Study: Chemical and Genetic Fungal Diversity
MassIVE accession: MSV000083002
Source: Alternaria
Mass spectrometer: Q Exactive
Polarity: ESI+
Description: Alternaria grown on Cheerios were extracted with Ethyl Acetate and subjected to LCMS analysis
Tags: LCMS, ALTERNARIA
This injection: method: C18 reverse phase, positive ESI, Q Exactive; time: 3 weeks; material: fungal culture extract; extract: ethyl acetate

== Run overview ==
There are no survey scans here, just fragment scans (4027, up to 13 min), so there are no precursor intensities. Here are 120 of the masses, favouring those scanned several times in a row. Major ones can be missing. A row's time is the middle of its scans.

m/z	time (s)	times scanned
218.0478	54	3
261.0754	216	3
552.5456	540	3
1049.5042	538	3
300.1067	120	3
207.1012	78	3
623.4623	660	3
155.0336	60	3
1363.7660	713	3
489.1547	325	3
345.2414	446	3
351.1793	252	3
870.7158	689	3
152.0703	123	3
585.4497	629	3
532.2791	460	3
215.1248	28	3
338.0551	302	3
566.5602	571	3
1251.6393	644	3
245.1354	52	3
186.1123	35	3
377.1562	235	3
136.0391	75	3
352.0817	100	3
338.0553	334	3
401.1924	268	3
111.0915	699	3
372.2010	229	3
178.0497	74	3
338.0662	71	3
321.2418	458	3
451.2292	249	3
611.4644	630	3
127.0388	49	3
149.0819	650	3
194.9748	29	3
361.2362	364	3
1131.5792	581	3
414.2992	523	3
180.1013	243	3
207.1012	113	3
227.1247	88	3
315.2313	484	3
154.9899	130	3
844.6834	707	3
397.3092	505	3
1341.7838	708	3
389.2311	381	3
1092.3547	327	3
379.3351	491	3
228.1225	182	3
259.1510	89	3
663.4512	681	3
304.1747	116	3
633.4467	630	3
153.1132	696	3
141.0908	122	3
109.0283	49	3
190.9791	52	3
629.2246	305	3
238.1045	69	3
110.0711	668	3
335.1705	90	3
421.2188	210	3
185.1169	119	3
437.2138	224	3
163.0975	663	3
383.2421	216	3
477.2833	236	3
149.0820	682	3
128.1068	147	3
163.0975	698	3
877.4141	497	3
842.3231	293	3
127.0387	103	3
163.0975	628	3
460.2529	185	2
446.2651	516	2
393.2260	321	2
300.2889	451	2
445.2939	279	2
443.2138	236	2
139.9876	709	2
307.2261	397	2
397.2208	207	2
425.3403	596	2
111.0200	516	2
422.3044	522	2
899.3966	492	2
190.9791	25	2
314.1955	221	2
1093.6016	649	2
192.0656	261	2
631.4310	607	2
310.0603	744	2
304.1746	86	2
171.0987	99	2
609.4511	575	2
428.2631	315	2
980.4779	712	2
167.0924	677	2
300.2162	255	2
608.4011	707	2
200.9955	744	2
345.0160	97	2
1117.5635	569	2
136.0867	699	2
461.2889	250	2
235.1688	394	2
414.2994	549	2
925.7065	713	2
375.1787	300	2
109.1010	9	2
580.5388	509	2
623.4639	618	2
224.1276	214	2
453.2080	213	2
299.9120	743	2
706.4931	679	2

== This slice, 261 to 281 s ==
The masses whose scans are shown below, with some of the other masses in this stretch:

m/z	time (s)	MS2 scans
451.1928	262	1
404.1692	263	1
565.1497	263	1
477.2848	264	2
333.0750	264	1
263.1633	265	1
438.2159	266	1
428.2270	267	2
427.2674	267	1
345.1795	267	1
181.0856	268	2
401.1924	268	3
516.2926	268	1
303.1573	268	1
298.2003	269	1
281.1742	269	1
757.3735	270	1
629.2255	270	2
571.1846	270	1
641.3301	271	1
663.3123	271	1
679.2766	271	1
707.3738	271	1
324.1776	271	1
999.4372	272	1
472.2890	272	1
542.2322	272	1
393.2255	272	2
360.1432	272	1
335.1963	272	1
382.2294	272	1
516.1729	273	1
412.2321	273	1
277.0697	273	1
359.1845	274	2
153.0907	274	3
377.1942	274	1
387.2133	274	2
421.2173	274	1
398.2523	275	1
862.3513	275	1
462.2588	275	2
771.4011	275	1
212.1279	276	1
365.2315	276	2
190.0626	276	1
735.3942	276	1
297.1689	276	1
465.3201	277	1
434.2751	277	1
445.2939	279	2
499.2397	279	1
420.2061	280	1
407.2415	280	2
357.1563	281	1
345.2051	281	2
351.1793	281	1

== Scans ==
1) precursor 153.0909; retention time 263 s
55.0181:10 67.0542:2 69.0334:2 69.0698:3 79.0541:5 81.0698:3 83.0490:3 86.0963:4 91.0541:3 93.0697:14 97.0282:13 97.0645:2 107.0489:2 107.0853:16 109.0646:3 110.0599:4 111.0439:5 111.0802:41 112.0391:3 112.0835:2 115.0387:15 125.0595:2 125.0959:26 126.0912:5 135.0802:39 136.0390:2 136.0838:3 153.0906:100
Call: Composition C9H13O2+; not identified further. (p = 1.00).
Peak assignments:
  55.0181 C3H3O+ (loss of C6H10O)
  67.0542 C5H7+ (loss of C4H6O2)
  69.0334 C4H5O+ (loss of C5H8O)
  69.0698 C5H9+ (loss of C4H4O2)
  79.0541 C6H7+ (loss of C3H6O2)
  81.0698 C6H9+ (loss of C3H4O2)
  83.0490 C5H7O+ (loss of C4H6O)
  91.0541 C7H7+ (loss of C2H6O2)
  93.0697 C7H9+ (loss of C2H4O2)
  97.0282 C5H5O2+ (loss of C4H8)
  97.0645 C6H9O+ (loss of C3H4O)
  107.0853 C8H11+ (loss of CH2O2)
  109.0646 C7H9O+ (loss of C2H4O)
  111.0439 C6H7O2+ (loss of C3H6)
  111.0802 C7H11O+ (loss of C2H2O)
  125.0595 C7H9O2+ (loss of C2H4)
  125.0959 C8H13O+ (loss of CO)
  135.0802 C9H11O+ (loss of H2O)
  153.0906 C9H13O2+ precursor

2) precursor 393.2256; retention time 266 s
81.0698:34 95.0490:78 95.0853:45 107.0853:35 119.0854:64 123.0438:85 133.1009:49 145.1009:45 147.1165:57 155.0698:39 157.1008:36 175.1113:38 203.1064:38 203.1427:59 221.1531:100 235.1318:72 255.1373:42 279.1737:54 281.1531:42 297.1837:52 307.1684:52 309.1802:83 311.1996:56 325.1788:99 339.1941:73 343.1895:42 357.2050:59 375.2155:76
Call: Composition C22H33O6+; not identified further. (p = 1.00).
Peak assignments:
  81.0698 C6H9+
  95.0490 C6H7O+
  95.0853 C7H11+
  107.0853 C8H11+
  119.0854 C9H11+
  123.0438 C7H7O2+
  133.1009 C10H13+
  145.1009 C11H13+
  147.1165 C11H15+
  155.0698 C8H11O3+
  157.1008 C12H13+
  175.1113 C12H15O+
  203.1064 C13H15O2+ (loss of C9H18O4)
  203.1427 C14H19O+ (loss of C8H14O5)
  221.1531 C14H21O2+ (loss of C8H12O4)
  235.1318 C14H19O3+ (loss of C8H14O3)
  279.1737 C20H23O+
  281.1531 C19H21O2+
  297.1837 C20H25O2+
  307.1684 C21H23O2+
  311.1996 C21H27O2+
  325.1788 C21H25O3+
  339.1941 C22H27O3+ (loss of 3 H2O)
  343.1895 C21H27O4+
  357.2050 C22H29O4+ (loss of 2 H2O)
  375.2155 C22H31O5+ (loss of H2O)

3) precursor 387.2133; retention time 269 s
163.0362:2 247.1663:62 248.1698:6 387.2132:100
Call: Likely formula C21H32O5 ([M+Na]+, ion C21H32NaO5+). (p = 0.98).
Candidates for C21H32O5 [M+Na]+, with the chance of each:
  Talarolutin B, CC1CC(=O)C2=C(O1)OC1(C)CCC3C(C)(C)C(O)CC(O)C3(C)C1C2, p=0.22
  Tricycloalternarene 6a, CC(CCC(O)C(C)(C)O)C1=CCC2(C)OC3=C(CC12)C(=O)CCC3O, p=0.11
  Tricycloalternarene E, CC(CO)CCCC(C)C1=CCC2(C)OC3=C(CC12O)C(=O)C(O)CC3, p=0.11
  Tricycloalternarene 6b, CC(CCC(O)C(C)(C)O)C1=CCC2(C)OC3=C(CC12)C(=O)C(O)CC3, p=0.08
  something else, p=0.48
Peak assignments:
  247.1663 C14H24NaO2+ (loss of C7H8O3)
  387.2132 C21H32NaO5+ precursor

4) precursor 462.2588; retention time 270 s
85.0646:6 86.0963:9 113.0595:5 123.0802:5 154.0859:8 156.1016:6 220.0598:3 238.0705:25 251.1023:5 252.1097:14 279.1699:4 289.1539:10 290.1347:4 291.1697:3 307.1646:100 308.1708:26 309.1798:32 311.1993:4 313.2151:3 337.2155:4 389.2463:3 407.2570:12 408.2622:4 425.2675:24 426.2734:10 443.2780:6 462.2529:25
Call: Small ions: 156.1016 C8H14NO2+, 154.0859 C8H12NO2+, 86.0963 C5H12N+, 85.0646 C5H9O+. Tentative formulas, best first: C24H36N3O6+ 0.12. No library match.

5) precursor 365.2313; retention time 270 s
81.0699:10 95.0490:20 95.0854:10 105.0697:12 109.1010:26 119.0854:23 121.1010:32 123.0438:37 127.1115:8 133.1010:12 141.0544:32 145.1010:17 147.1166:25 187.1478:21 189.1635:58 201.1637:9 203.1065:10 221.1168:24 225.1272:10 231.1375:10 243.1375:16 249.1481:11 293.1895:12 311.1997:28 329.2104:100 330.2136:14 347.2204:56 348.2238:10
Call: Composition C21H33O5+; not identified further. (p = 1.00).
Peak assignments:
  81.0699 C6H9+
  95.0490 C6H7O+
  95.0854 C7H11+
  105.0697 C8H9+
  109.1010 C8H13+
  119.0854 C9H11+
  123.0438 C7H7O2+
  127.1115 C8H15O+
  133.1010 C10H13+
  141.0544 C7H9O3+
  145.1010 C11H13+
  147.1166 C11H15+
  187.1478 C14H19+ (loss of C7H14O5)
  189.1635 C14H21+ (loss of C7H12O5)
  201.1637 C15H21+ (loss of C6H12O5)
  203.1065 C13H15O2+ (loss of C8H18O3)
  221.1168 C13H17O3+ (loss of C8H16O2)
  231.1375 C15H19O2+ (loss of C6H14O3)
  249.1481 C15H21O3+ (loss of C6H12O2)
  293.1895 C21H25O+
  311.1997 C21H27O2+ (loss of 3 H2O)
  329.2104 C21H29O3+ (loss of 2 H2O)
  347.2204 C21H31O4+ (loss of H2O)

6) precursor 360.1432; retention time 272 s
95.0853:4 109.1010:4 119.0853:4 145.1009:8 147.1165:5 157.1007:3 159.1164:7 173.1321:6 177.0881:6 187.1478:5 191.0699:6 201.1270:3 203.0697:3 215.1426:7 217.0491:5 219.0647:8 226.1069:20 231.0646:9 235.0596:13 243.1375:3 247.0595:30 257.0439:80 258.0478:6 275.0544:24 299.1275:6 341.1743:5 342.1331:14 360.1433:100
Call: Likely formula C19H21NO6 ([M+H]+, ion C19H22NO6+). (p = 0.90).
Peak assignments:
  95.0853 C7H11+
  109.1010 C8H13+
  119.0853 C9H11+
  145.1009 C11H13+
  147.1165 C11H15+
  157.1007 C12H13+
  159.1164 C12H15+
  173.1321 C13H17+ (loss of C6H5NO6)
  187.1478 C14H19+ (loss of C5H3NO6)
  191.0699 C11H11O3+ (loss of C8H11NO3)
  201.1270 C14H17O+ (loss of C5H5NO5)
  203.0697 C12H11O3+ (loss of C7H11NO3)
  215.1426 C15H19O+ (loss of C4H3NO5)
  217.0491 C12H9O4+ (loss of C7H13NO2)
  219.0647 C12H11O4+ (loss of C7H11NO2)
  226.1069 C11H16NO4+ (loss of C8H6O2)
  231.0646 C13H11O4+ (loss of C6H11NO2)
  235.0596 C12H11O5+ (loss of C7H11NO)
  243.1375 C16H19O2+ (loss of C3H3NO4)
  247.0595 C13H11O5+ (loss of C6H11NO)
  257.0439 C14H9O5+ (loss of C5H13NO)
  275.0544 C14H11O6+ (loss of C5H11N)
  299.1275 C18H19O4+ (loss of CH3NO2)
  342.1331 C19H20NO5+ (loss of H2O)
  360.1433 C19H22NO6+ precursor

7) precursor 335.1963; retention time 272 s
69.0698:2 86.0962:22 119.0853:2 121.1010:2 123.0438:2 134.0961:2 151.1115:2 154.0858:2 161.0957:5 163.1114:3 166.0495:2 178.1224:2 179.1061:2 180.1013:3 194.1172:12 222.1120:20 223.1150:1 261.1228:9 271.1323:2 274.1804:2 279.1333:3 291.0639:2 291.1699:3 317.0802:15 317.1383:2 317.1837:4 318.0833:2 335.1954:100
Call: Likely formula C18H26N2O4 ([M+H]+, ion C18H27N2O4+). This scan alone may not settle the call. (p = 0.72).
Candidates for C18H26N2O4 [M+H]+, with the chance of each:
  Simplicilliumtide H, CCC(C)C(NC(C)=O)C(=O)N(C)C(Cc1ccccc1)C(=O)O, p=0.18
  CC(=O)NC(CC(C)C)C(=O)N(C)C(Cc1ccccc1)C(=O)O (in silico), p=0.04
  something else, p=0.78
Peak assignments:
  69.0698 C5H9+
  86.0962 C5H12N+
  119.0853 C9H11+
  123.0438 C7H7O2+
  134.0961 C9H12N+
  151.1115 C10H15O+ (loss of C8H12N2O3)
  154.0858 C8H12NO2+ (loss of C10H15NO2)
  161.0957 C11H13O+ (loss of C7H14N2O3)
  163.1114 C11H15O+ (loss of C7H12N2O3)
  166.0495 C8H8NO3+ (loss of C10H19NO)
  178.1224 C11H16NO+ (loss of C7H11NO3)
  179.1061 C11H15O2+ (loss of C7H12N2O2)
  180.1013 C10H14NO2+ (loss of C8H13NO2)
  194.1172 C11H16NO2+ (loss of C7H11NO2)
  222.1120 C12H16NO3+ (loss of C6H11NO)
  261.1228 C14H17N2O3+ (loss of C4H10O)
  271.1323 C17H19O3+
  274.1804 C17H24NO2+ (loss of CH3NO2)
  279.1333 C14H19N2O4+ (loss of C4H8)
  291.1699 C16H23N2O3+ (loss of C2H4O)
  335.1954 C18H27N2O4+ precursor

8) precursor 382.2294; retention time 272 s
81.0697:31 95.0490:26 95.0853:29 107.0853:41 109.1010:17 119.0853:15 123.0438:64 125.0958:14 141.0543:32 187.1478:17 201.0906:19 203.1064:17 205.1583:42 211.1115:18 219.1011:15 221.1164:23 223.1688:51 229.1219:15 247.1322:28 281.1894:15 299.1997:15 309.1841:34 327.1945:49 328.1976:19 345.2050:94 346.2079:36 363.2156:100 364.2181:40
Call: Likely formula C21H32O6 ([M+H]+, ion C21H33O6+). What was isolated is the M+1 isotope of that ion. (p = 0.81)

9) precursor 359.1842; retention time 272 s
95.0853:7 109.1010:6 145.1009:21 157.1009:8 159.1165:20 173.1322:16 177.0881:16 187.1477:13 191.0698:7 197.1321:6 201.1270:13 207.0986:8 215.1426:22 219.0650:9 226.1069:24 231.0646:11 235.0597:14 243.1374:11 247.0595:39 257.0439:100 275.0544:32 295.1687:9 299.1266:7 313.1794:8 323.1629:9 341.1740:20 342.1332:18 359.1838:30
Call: Composition C21H27O5+; not identified further. (p = 0.99).
Peak assignments:
  95.0853 C7H11+
  109.1010 C8H13+
  145.1009 C11H13+
  157.1009 C12H13+
  159.1165 C12H15+
  173.1322 C13H17+ (loss of C8H10O5)
  187.1477 C14H19+ (loss of C7H8O5)
  191.0698 C11H11O3+ (loss of C10H16O2)
  197.1321 C15H17+ (loss of C6H10O5)
  201.1270 C14H17O+ (loss of C7H10O4)
  215.1426 C15H19O+ (loss of C6H8O4)
  219.0650 C12H11O4+ (loss of C9H16O)
  231.0646 C13H11O4+ (loss of C8H16O)
  235.0597 C12H11O5+ (loss of C9H16)
  243.1374 C16H19O2+ (loss of C5H8O3)
  247.0595 C13H11O5+ (loss of C8H16)
  295.1687 C20H23O2+ (loss of CH2O2 + H2O)
  299.1266 C18H19O4+ (loss of C3H8O)
  313.1794 C20H25O3+ (loss of CH2O2)
  323.1629 C21H23O3+ (loss of 2 H2O)
  341.1740 C21H25O4+ (loss of H2O)
  359.1838 C21H27O5+ precursor

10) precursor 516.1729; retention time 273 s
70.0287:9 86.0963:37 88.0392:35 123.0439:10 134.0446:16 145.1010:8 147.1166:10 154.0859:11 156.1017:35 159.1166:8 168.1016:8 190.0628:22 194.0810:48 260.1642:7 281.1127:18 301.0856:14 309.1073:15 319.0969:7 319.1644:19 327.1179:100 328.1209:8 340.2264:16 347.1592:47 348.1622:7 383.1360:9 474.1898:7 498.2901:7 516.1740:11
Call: Small ions: 159.1166 C12H15+, 156.1017 C8H14NO2+, 154.0859 C8H12NO2+, 147.1166 C11H15+, 145.1010 C11H13+, 123.0439 C7H7O2+, 88.0392 C3H6NO2+, 86.0963 C5H12N+, 70.0287 C3H4NO+. Commonly read as 86.0963 (leucine or isoleucine immonium), though other structures fit. Tentative formulas, best first: C26H27N3NaO7+ 0.19. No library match.

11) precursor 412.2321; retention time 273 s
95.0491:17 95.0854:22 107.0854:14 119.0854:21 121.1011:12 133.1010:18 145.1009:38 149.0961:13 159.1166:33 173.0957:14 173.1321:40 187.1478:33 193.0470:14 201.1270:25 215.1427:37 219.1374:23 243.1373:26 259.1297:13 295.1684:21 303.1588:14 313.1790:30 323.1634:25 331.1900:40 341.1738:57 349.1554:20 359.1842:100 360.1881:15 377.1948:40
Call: Likely formula C21H30O7 ([M+NH4]+, ion C21H34NO7+). (p = 0.98).
Peak assignments:
  95.0491 C6H7O+
  95.0854 C7H11+
  107.0854 C8H11+
  119.0854 C9H11+
  133.1010 C10H13+
  145.1009 C11H13+
  149.0961 C10H13O+
  159.1166 C12H15+
  173.0957 C12H13O+
  173.1321 C13H17+
  187.1478 C14H19+
  201.1270 C14H17O+
  215.1427 C15H19O+ (loss of C6H15NO6)
  219.1374 C14H19O2+ (loss of C7H15NO5)
  295.1684 C20H23O2+
  303.1588 C18H23O4+
  313.1790 C20H25O3+
  323.1634 C21H23O3+
  331.1900 C20H27O4+
  341.1738 C21H25O4+
  359.1842 C21H27O5+ (loss of 2 H2O + NH3)
  377.1948 C21H29O6+ (loss of H2O + NH3)

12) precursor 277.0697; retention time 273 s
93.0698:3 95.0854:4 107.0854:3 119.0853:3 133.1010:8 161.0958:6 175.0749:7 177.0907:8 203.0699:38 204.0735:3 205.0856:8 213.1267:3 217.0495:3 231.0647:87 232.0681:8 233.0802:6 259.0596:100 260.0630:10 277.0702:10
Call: Likely formula C14H12O6 ([M+H]+, ion C14H13O6+). (p = 0.93).
Peak assignments:
  161.0958 C11H13O+ (loss of C3O5)
  175.0749 C11H11O2+ (loss of C3H2O4)
  177.0907 C11H13O2+ (loss of C3O4)
  203.0699 C12H11O3+ (loss of C2H2O3)
  205.0856 C12H13O3+ (loss of C2O3)
  231.0647 C13H11O4+ (loss of CH2O2)
  233.0802 C13H13O4+ (loss of CO2)
  259.0596 C14H11O5+ (loss of H2O)
  277.0702 C14H13O6+ precursor

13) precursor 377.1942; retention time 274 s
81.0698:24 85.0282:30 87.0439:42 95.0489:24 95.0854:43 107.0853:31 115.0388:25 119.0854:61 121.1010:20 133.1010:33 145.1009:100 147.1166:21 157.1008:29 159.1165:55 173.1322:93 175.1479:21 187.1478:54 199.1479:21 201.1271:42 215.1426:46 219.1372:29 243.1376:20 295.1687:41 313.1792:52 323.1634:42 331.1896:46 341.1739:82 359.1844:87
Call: Appears at about the same time as scan 11, and the two masses fit one molecule, C21H30O7, as [M+NH4]+ there and [M+H-H2O]+ here. That would make the ion C21H29O6+.
Peak assignments:
  81.0698 C6H9+
  85.0282 C4H5O2+
  87.0439 C4H7O2+
  95.0489 C6H7O+
  95.0854 C7H11+
  107.0853 C8H11+
  115.0388 C5H7O3+
  119.0854 C9H11+
  133.1010 C10H13+
  145.1009 C11H13+
  147.1166 C11H15+
  157.1008 C12H13+
  159.1165 C12H15+
  173.1322 C13H17+
  175.1479 C13H19+
  187.1478 C14H19+ (loss of C7H10O6)
  199.1479 C15H19+ (loss of C6H10O6)
  201.1271 C14H17O+ (loss of C7H12O5)
  215.1426 C15H19O+ (loss of C6H10O5)
  219.1372 C14H19O2+ (loss of C7H10O4)
  243.1376 C16H19O2+ (loss of C5H10O4)
  295.1687 C20H23O2+
  313.1792 C20H25O3+ (loss of CH2O2 + H2O)
  323.1634 C21H23O3+ (loss of 3 H2O)
  331.1896 C20H27O4+ (loss of CH2O2)
  341.1739 C21H25O4+ (loss of 2 H2O)
  359.1844 C21H27O5+ (loss of H2O)

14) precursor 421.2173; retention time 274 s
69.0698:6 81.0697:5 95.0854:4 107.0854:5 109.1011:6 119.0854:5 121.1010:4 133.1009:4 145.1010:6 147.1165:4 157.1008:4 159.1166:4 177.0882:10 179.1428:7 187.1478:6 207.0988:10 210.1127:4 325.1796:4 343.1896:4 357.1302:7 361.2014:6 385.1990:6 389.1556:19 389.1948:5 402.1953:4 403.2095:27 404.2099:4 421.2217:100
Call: Small ions: 159.1166 C12H15+, 157.1008 C12H13+, 147.1165 C11H15+, 145.1010 C11H13+, 133.1009 C10H13+, 119.0854 C9H11+, 109.1011 C8H13+, 107.0854 C8H11+, 95.0854 C7H11+, 81.0697 C6H9+, 69.0698 C5H9+. No formula scored well. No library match.

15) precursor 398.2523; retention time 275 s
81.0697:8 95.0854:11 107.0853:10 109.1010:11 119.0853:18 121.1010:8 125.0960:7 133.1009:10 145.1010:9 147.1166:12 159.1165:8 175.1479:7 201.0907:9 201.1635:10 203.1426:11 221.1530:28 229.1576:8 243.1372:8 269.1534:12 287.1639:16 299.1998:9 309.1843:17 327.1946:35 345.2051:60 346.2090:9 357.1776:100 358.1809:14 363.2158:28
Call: Likely formula C21H32O6 ([M+NH4]+, ion C21H36NO6+). (p = 0.94).
Peak assignments:
  81.0697 C6H9+
  95.0854 C7H11+
  107.0853 C8H11+
  109.1010 C8H13+
  119.0853 C9H11+
  125.0960 C8H13O+
  133.1009 C10H13+
  145.1010 C11H13+
  147.1166 C11H15+
  159.1165 C12H15+
  175.1479 C13H19+
  201.0907 C13H13O2+
  201.1635 C15H21+ (loss of C6H15NO6)
  203.1426 C14H19O+ (loss of C7H17NO5)
  221.1530 C14H21O2+ (loss of C7H15NO4)
  269.1534 C18H21O2+
  287.1639 C18H23O3+
  299.1998 C20H27O2+
  309.1843 C21H25O2+
  327.1946 C21H27O3+
  345.2051 C21H29O4+ (loss of 2 H2O + NH3)
  363.2158 C21H31O5+ (loss of H2O + NH3)

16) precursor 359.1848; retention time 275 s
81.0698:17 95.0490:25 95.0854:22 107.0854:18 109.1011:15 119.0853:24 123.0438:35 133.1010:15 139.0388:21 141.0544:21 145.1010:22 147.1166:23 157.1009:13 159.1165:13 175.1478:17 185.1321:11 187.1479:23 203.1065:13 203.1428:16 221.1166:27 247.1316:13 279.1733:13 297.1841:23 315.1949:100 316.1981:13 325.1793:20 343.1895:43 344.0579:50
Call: Appears at about the same time as scan 11, and the two masses fit one molecule, C21H30O7, as [M+NH4]+ there and [M+H-2H2O]+ here. That would make the ion C21H27O5+.
Peak assignments:
  81.0698 C6H9+
  95.0490 C6H7O+
  95.0854 C7H11+
  107.0854 C8H11+
  109.1011 C8H13+
  119.0853 C9H11+
  123.0438 C7H7O2+
  133.1010 C10H13+
  139.0388 C7H7O3+
  141.0544 C7H9O3+
  145.1010 C11H13+
  147.1166 C11H15+
  157.1009 C12H13+
  159.1165 C12H15+
  175.1478 C13H19+ (loss of C8H8O5)
  185.1321 C14H17+ (loss of C7H10O5)
  187.1479 C14H19+ (loss of C7H8O5)
  203.1065 C13H15O2+ (loss of C8H12O3)
  203.1428 C14H19O+ (loss of C7H8O4)
  221.1166 C13H17O3+ (loss of C8H10O2)
  247.1316 C15H19O3+ (loss of C6H8O2)
  279.1733 C20H23O+ (loss of CH4O4)
  297.1841 C20H25O2+ (loss of CH2O3)
  315.1949 C20H27O3+ (loss of CO2)

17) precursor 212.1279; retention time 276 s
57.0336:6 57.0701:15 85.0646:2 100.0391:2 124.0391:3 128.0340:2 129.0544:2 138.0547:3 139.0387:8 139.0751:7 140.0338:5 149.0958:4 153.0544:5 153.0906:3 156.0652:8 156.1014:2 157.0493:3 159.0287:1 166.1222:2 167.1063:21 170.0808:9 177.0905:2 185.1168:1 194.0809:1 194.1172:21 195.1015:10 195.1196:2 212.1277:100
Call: Likely formula C11H17NO3 ([M+H]+, ion C11H18NO3+). (p = 0.87).
Peak assignments:
  57.0336 C3H5O+ (loss of C8H13NO2)
  57.0701 C4H9+ (loss of C7H9NO3)
  85.0646 C5H9O+ (loss of C6H9NO2)
  100.0391 C4H6NO2+ (loss of C7H12O)
  124.0391 C6H6NO2+ (loss of C5H12O)
  128.0340 C5H6NO3+ (loss of C6H12)
  129.0544 C6H9O3+ (loss of C5H9N)
  138.0547 C7H8NO2+ (loss of C4H10O)
  139.0387 C7H7O3+ (loss of C4H11N)
  139.0751 C8H11O2+ (loss of C3H7NO)
  140.0338 C6H6NO3+ (loss of C5H12)
  149.0958 C10H13O+ (loss of CH5NO2)
  153.0544 C8H9O3+ (loss of C3H9N)
  153.0906 C9H13O2+ (loss of C2H5NO)
  156.0652 C7H10NO3+ (loss of C4H8)
  156.1014 C8H14NO2+ (loss of C3H4O)
  166.1222 C10H16NO+ (loss of CH2O2)
  167.1063 C10H15O2+ (loss of CH3NO)
  170.0808 C8H12NO3+ (loss of C3H6)
  177.0905 C11H13O2+ (loss of H2O + NH3)
  185.1168 C10H17O3+ (loss of HCN)
  194.1172 C11H16NO2+ (loss of H2O)
  195.1015 C11H15O3+ (loss of NH3)
  212.1277 C11H18NO3+ precursor

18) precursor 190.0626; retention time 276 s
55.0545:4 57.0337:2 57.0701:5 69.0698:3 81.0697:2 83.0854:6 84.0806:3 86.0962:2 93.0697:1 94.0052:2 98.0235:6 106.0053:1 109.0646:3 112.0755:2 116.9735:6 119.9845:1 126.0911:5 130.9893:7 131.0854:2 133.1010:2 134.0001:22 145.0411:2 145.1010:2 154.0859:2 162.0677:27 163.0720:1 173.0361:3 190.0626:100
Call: Likely formula C8H12ClNO2 ([M+H]+, ion C8H13ClNO2+). (p = 0.77).
Peak assignments:
  55.0545 C4H7+ (loss of C4H6ClNO2)
  57.0337 C3H5O+ (loss of C5H8ClNO)
  57.0701 C4H9+ (loss of C4H4ClNO2)
  69.0698 C5H9+ (loss of C3H4ClNO2)
  81.0697 C6H9+ (loss of C2H4ClNO2)
  83.0854 C6H11+ (loss of C2H2ClNO2)
  84.0806 C5H10N+ (loss of C3H3ClO2)
  86.0962 C5H12N+ (loss of C3HClO2)
  93.0697 C7H9+ (loss of CH4ClNO2)
  94.0052 C2H5ClNO+ (loss of C6H8O)
  98.0235 C4H4NO2+ (loss of C4H9Cl)
  106.0053 C3H5ClNO+ (loss of C5H8O)
  109.0646 C7H9O+ (loss of CH4ClNO)
  112.0755 C6H10NO+ (loss of C2H3ClO)
  116.9735 C4H2ClO2+ (loss of C4H11N)
  119.9845 C3H3ClNO2+ (loss of C5H10)
  126.0911 C7H12NO+ (loss of CHClO)
  130.9893 C5H4ClO2+ (loss of C3H9N)
  134.0001 C4H5ClNO2+ (loss of C4H8)
  145.0411 C7H10ClO+ (loss of CH3NO)
  154.0859 C8H12NO2+ (loss of HCl)
  162.0677 C7H13ClNO+ (loss of CO)
  173.0361 C8H10ClO2+ (loss of NH3)
  190.0626 C8H13ClNO2+ precursor

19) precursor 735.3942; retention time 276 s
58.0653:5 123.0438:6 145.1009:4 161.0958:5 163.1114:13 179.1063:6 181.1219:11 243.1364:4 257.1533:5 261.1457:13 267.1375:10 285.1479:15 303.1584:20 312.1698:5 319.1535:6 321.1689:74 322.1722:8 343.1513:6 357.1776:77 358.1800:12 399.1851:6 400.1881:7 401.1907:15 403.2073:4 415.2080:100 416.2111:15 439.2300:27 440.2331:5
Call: Small ions: 163.1114 C11H15O+, 123.0438 C7H7O2+. No formula scored well. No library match.

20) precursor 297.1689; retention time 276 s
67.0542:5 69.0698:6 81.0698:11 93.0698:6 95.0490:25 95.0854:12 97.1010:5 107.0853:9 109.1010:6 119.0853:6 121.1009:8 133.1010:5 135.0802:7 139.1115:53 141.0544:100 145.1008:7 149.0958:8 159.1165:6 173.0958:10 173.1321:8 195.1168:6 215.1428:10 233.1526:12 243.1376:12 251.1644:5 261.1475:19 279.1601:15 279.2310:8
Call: Composition C16H25O5+; not identified further. (p = 0.95).
Peak assignments:
  67.0542 C5H7+
  69.0698 C5H9+
  81.0698 C6H9+
  93.0698 C7H9+
  95.0490 C6H7O+
  95.0854 C7H11+
  97.1010 C7H13+
  107.0853 C8H11+ (loss of C8H14O5)
  109.1010 C8H13+ (loss of C8H12O5)
  119.0853 C9H11+ (loss of C7H14O5)
  133.1010 C10H13+ (loss of C6H12O5)
  135.0802 C9H11O+ (loss of C7H14O4)
  139.1115 C9H15O+ (loss of C7H10O4)
  141.0544 C7H9O3+ (loss of C9H16O2)
  145.1008 C11H13+ (loss of C5H12O5)
  149.0958 C10H13O+ (loss of C6H12O4)
  159.1165 C12H15+ (loss of C4H10O5)
  173.1321 C13H17+ (loss of C3H8O5)
  195.1168 C15H15+
  215.1428 C15H19O+
  233.1526 C15H21O2+ (loss of CH2O2 + H2O)
  243.1376 C16H19O2+ (loss of 3 H2O)
  251.1644 C15H23O3+ (loss of CH2O2)
  261.1475 C16H21O3+ (loss of 2 H2O)

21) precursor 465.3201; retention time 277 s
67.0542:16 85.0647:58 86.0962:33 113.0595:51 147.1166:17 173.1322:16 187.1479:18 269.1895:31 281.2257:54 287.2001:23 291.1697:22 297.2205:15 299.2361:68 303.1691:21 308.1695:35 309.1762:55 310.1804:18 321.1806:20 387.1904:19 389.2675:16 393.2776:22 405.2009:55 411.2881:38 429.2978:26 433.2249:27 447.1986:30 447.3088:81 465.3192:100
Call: Precursor loses H2O to 447.3088, 3 H2O to 411.2881. Small ions: 173.1322 C13H17+, 147.1166 C11H15+, 113.0595 C6H9O2+, 86.0962 C5H12N+, 85.0647 C5H9O+, 67.0542 C5H7+. Commonly read as 86.0962 (leucine or isoleucine immonium), though other structures fit. No formula scored well. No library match.

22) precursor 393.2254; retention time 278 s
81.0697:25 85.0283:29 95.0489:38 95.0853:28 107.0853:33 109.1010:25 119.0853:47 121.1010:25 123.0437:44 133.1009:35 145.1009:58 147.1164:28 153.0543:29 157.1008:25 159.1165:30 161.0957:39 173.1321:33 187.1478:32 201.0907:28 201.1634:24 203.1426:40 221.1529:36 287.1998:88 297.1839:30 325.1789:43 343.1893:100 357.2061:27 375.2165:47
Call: Composition C22H33O6+; not identified further. (p = 1.00).
Peak assignments:
  81.0697 C6H9+
  85.0283 C4H5O2+
  95.0489 C6H7O+
  95.0853 C7H11+
  107.0853 C8H11+
  109.1010 C8H13+
  119.0853 C9H11+
  123.0437 C7H7O2+
  133.1009 C10H13+
  145.1009 C11H13+
  147.1164 C11H15+
  153.0543 C8H9O3+
  157.1008 C12H13+
  159.1165 C12H15+
  161.0957 C11H13O+
  173.1321 C13H17+
  187.1478 C14H19+
  201.0907 C13H13O2+ (loss of C9H20O4)
  201.1634 C15H21+ (loss of C7H12O6)
  203.1426 C14H19O+ (loss of C8H14O5)
  221.1529 C14H21O2+ (loss of C8H12O4)
  287.1998 C19H27O2+ (loss of C3H6O4)
  297.1839 C20H25O2+
  325.1789 C21H25O3+
  343.1893 C21H27O4+
  357.2061 C22H29O4+ (loss of 2 H2O)
  375.2165 C22H31O5+ (loss of H2O)

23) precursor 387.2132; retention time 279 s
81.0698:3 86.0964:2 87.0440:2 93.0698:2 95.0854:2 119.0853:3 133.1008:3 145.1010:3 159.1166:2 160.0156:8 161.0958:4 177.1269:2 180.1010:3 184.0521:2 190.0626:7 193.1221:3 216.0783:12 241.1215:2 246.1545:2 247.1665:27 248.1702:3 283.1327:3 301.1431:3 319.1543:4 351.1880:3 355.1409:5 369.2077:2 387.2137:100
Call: [M+Na]+ of C21H32O5; best candidate, uncertain: Tetrahydrocortisone, CC12CCC(O)CC1CCC1C2C(=O)CC2(C)C1CCC2(O)C(=O)CO. (p = 0.57).
Candidates for C21H32O5 [M+Na]+, with the chance of each:
  Tetrahydrocortisone, CC12CCC(O)CC1CCC1C2C(=O)CC2(C)C1CCC2(O)C(=O)CO, p=0.57
  something else, p=0.43
Peak assignments:
  81.0698 C6H9+
  87.0440 C4H7O2+
  93.0698 C7H9+
  95.0854 C7H11+
  119.0853 C9H11+
  133.1008 C10H13+
  145.1010 C11H13+
  159.1166 C12H15+
  161.0958 C11H13O+
  177.1269 C12H17O+
  190.0626 C11H10O3+•
  193.1221 C12H17O2+ (loss of C9H15NaO3)
  247.1665 C14H24NaO2+ (loss of C7H8O3)
  387.2137 C21H32NaO5+ precursor

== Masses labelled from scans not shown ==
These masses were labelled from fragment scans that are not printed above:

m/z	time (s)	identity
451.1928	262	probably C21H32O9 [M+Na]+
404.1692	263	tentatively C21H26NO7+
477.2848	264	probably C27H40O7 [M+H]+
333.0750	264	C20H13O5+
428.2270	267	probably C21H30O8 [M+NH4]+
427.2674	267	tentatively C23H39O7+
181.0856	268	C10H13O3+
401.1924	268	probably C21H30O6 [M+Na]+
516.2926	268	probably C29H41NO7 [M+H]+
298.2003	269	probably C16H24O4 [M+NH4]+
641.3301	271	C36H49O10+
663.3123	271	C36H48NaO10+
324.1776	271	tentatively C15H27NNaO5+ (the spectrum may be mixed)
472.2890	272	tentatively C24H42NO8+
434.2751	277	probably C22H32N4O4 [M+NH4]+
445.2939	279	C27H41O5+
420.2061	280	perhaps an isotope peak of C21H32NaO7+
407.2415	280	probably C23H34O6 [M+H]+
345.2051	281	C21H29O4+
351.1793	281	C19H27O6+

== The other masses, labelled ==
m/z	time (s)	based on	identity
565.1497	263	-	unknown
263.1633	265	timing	probably [M+H-H2O]+ of the molecule that gives 298.2003 (C16H24O4)
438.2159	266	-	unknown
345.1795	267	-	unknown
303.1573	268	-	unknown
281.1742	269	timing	probably [M+H]+ of the molecule that gives 298.2003 (C16H24O4)
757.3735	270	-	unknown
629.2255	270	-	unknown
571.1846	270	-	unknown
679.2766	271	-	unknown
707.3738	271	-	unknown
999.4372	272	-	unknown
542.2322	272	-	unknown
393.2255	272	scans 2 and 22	C22H33O6+
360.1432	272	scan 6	probably C19H21NO6 [M+H]+
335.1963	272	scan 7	probably C18H26N2O4 [M+H]+
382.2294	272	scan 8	perhaps an isotope peak of C21H33O6+
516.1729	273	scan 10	unknown
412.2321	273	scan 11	probably C21H30O7 [M+NH4]+
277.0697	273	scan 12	probably C14H12O6 [M+H]+
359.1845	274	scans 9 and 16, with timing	probably [M+H-2H2O]+ of the molecule that gives 412.2321 (C21H30O7)
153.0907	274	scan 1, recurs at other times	C9H13O2+ (perhaps background, or a peak's tail)
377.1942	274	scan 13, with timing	probably [M+H-H2O]+ of the molecule that gives 412.2321 (C21H30O7)
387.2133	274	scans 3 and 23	tentatively Tetrahydrocortisone, C21H32O5 [M+Na]+
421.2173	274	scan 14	unknown
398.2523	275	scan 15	probably C21H32O6 [M+NH4]+
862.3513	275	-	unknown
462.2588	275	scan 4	unknown
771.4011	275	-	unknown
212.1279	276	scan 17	probably C11H17NO3 [M+H]+
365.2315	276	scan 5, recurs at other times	C21H33O5+ (perhaps background, or a peak's tail)
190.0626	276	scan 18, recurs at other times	probably C8H12ClNO2 [M+H]+ (perhaps background, or a peak's tail)
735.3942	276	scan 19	unknown
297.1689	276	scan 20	C16H25O5+
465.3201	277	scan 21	unknown
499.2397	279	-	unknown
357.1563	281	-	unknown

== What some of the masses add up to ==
- At 269 s, 3 masses probably come from one molecule, C16H24O4: 298.2003 [M+NH4]+, 281.1742 [M+H]+ and 263.1633 [M+H-H2O]+.
- At 273 s, 3 masses probably come from one molecule, C21H30O7: 412.2321 [M+NH4]+, 377.1942 [M+H-H2O]+ and 359.1845 [M+H-2H2O]+.